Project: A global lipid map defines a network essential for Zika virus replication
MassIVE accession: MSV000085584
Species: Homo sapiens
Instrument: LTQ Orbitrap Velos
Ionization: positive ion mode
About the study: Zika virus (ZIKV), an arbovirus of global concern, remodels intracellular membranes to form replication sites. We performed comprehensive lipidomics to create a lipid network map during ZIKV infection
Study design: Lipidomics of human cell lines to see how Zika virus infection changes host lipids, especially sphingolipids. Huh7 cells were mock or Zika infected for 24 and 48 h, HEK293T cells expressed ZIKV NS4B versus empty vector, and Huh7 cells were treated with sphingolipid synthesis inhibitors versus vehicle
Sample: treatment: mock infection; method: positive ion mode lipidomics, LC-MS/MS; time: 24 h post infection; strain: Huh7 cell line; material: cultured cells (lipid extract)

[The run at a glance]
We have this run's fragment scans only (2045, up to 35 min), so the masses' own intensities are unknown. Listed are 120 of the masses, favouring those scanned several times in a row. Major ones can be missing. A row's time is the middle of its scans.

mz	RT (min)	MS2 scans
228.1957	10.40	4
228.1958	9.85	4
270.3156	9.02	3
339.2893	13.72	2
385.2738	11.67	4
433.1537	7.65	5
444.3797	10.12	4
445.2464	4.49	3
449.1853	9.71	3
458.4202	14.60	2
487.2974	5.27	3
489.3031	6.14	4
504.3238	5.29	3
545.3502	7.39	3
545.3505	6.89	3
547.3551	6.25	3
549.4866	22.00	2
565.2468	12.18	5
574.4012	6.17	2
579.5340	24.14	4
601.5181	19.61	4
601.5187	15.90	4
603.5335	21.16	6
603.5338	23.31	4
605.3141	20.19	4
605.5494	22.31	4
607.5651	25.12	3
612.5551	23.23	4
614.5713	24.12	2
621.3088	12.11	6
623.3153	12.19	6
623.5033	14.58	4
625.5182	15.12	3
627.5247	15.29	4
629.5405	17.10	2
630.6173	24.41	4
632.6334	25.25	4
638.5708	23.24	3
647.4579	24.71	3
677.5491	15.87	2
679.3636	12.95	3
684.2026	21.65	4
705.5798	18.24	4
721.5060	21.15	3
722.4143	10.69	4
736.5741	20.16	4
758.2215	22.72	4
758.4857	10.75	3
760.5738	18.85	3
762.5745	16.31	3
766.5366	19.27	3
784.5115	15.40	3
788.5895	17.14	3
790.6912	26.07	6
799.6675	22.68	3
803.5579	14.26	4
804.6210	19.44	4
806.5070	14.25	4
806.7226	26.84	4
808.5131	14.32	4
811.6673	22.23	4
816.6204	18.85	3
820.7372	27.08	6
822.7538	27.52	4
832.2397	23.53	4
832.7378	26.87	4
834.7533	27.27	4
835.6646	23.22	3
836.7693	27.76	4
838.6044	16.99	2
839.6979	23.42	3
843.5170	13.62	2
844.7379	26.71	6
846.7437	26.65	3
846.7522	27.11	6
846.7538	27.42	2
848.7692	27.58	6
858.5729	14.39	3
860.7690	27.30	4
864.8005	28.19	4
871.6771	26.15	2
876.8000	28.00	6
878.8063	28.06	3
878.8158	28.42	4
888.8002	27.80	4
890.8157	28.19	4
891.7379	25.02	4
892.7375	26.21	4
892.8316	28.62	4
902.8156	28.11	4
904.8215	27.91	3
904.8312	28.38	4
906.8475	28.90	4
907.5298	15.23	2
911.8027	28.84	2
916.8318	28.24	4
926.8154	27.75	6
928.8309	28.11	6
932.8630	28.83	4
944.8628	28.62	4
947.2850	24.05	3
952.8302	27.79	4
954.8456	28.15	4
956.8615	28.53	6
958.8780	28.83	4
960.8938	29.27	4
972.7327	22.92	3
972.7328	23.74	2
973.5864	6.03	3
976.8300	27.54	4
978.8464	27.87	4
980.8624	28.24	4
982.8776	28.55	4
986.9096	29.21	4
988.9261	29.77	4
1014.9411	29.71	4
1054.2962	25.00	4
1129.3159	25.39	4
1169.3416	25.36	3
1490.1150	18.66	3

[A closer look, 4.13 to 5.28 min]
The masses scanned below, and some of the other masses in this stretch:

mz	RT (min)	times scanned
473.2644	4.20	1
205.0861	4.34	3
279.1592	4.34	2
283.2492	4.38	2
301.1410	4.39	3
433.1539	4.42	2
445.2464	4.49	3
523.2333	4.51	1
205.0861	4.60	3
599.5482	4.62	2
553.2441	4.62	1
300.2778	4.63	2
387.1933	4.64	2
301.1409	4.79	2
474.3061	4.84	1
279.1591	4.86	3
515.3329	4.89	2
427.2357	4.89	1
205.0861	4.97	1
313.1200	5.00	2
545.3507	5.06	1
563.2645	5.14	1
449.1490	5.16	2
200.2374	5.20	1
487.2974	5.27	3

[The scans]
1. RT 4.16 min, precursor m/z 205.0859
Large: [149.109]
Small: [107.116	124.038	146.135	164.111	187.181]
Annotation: Likely inorganic or metal-containing ion. A better scan would help confirm this.

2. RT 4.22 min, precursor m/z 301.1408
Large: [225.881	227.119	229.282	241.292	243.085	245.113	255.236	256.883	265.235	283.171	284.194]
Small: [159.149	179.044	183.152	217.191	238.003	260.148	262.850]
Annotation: The ion is C16H22NaO4+. This ion alone may not settle the call. Much of the strong signal is not assigned to this ion.

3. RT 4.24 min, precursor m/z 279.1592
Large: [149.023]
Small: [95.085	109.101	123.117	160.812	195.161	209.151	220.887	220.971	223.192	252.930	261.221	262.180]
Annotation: C16H23O4+; most likely C16H22O4 as [M+H]+. No structure assigned. Likely class: Benzene and substituted derivatives. A better scan would help confirm this.
Fragment ions: m/z 149.023 C8H5O3+

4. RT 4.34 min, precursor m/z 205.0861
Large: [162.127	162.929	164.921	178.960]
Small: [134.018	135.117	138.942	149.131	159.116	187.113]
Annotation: Likely inorganic or metal-containing ion.

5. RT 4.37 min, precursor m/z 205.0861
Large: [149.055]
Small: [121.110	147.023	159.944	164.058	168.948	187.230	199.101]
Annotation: Likely inorganic or metal-containing ion. A better scan would help confirm this.

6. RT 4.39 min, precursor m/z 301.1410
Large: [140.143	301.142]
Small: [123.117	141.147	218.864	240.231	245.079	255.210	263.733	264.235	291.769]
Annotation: The ion is C16H22NaO4+. This ion alone may not settle the call.

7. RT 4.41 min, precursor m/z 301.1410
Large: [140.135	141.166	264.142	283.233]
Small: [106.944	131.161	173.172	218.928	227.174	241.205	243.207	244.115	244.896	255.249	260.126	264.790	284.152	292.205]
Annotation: The ion is C16H22NaO4+. This ion alone may not settle the call. Much of the strong signal is not assigned to this ion.

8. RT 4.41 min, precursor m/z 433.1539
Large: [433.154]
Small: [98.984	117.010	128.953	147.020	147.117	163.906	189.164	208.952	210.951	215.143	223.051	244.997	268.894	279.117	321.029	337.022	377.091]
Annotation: Mass differences fit C4H8 to 377.091. Low-mass fragments fit 147.117 C11H15+.

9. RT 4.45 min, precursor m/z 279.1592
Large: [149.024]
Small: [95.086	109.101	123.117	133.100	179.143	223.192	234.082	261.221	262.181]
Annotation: C16H23O4+; most likely C16H22O4 as [M+H]+. No structure assigned. Likely class: Benzene and substituted derivatives.
Fragment ions: m/z 95.086 C7H11+; m/z 109.101 C8H13+; m/z 123.117 C9H15+; m/z 149.024 C8H5O3+

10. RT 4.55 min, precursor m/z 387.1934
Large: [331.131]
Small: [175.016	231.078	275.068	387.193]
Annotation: Mass differences fit C4H8 to 331.131. Tentative formulas, best first: C19H32O6P+ 0.17.

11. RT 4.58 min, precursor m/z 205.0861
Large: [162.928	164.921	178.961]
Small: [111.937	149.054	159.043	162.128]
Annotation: Likely inorganic or metal-containing ion.

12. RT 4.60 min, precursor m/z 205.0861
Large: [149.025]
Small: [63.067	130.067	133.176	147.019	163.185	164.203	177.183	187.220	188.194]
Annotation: Ion formula probably C12H13O3+. A better scan would help confirm this. Much of the strong signal is not assigned to this ion.

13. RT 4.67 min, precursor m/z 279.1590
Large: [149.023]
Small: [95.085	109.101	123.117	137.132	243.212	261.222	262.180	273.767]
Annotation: C16H23O4+; most likely C16H22O4 as [M+H]+. No structure assigned. Likely class: Benzene and substituted derivatives.
Fragment ions: m/z 149.023 C8H5O3+

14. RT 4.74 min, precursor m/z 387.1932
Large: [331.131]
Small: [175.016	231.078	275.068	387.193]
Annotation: Mass differences fit C4H8 to 331.131. Tentative formulas, best first: C19H32O6P+ 0.20.

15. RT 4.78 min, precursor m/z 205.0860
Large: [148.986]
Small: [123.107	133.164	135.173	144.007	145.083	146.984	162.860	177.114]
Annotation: Ion formula probably C12H13O3+. A better scan would help confirm this. Much of the strong signal is not assigned to this ion.

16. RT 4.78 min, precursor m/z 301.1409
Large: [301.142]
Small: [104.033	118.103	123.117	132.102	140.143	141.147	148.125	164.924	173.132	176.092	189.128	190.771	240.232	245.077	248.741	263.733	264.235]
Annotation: Ion formula probably C16H22NaO4+. A better scan would help confirm this.

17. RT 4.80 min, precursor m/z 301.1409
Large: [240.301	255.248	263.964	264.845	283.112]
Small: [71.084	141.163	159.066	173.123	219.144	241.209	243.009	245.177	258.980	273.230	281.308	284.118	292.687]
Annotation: Ion formula probably C16H22NaO4+. A better scan would help confirm this. Much of the strong signal is not assigned to this ion.

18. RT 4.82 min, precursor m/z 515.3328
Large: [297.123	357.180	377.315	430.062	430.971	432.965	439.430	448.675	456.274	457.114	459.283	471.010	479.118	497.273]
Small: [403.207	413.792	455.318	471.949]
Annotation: The ion is C26H47N2O8+. This ion alone may not settle the call. Much of the strong signal is not assigned to this ion.

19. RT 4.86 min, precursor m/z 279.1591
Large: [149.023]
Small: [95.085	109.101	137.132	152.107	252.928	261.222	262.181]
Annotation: C16H23O4+; most likely C16H22O4 as [M+H]+. No structure assigned. Likely class: Benzene and substituted derivatives.
Fragment ions: m/z 95.085 C7H11+; m/z 149.023 C8H5O3+

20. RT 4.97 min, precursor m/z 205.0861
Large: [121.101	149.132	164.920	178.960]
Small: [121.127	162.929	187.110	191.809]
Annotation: Likely inorganic or metal-containing ion.

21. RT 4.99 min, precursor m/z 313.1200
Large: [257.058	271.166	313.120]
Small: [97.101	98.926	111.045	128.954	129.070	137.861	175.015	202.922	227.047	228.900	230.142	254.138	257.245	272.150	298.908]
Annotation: Mass differences fit C4H8 to 257.058. Low-mass fragments fit 129.070 C10H9+, 111.045 C6H7O2+, 97.101 C7H13+.

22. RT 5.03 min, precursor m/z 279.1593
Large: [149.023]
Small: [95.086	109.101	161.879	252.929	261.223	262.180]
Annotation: C16H23O4+; most likely C16H22O4 as [M+H]+. No structure assigned. Likely class: Benzene and substituted derivatives. A better scan would help confirm this.
Fragment ions: m/z 149.023 C8H5O3+

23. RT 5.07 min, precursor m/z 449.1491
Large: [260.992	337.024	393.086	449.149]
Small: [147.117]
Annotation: Mass differences fit C4H8 to 393.086. Low-mass fragments fit 147.117 C11H15+. Tentative formulas, best first: C19H31O8P2+ 0.19.

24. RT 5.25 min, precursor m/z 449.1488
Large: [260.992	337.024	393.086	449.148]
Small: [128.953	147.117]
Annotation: Mass differences fit C4H8 to 393.086. Low-mass fragments fit 147.117 C11H15+. Tentative formulas, best first: C20H25N4O6S+ 0.30.

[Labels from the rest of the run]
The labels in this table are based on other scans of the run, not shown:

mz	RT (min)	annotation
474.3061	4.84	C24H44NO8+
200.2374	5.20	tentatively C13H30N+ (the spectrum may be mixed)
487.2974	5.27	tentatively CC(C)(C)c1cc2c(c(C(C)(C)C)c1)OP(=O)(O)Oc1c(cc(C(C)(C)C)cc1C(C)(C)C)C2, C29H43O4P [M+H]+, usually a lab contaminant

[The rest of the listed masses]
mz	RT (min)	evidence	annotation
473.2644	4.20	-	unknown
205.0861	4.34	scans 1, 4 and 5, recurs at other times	probably an inorganic or metal-containing ion (perhaps background, or a peak's tail)
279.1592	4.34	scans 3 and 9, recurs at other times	probably C16H22O4 [M+H]+ (perhaps background, or a peak's tail)
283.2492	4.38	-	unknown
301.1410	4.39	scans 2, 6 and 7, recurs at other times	probably C16H22NaO4+ (the spectrum may be mixed) (perhaps background, or a peak's tail)
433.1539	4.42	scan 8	unknown
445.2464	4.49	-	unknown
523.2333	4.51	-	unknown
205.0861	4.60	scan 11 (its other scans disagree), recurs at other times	probably an inorganic or metal-containing ion (perhaps background, or a peak's tail)
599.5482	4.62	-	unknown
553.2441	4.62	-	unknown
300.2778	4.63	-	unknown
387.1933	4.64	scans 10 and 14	unknown
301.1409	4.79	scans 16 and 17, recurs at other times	tentatively C16H22NaO4+ (perhaps background, or a peak's tail)
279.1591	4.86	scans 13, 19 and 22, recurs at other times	probably C16H22O4 [M+H]+ (perhaps background, or a peak's tail)
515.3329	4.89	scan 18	probably C26H47N2O8+ (the spectrum may be mixed)
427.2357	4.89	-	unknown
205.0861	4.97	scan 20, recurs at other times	probably an inorganic or metal-containing ion (perhaps background, or a peak's tail)
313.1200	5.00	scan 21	unknown
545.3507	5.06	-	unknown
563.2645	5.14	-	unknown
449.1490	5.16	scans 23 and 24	unknown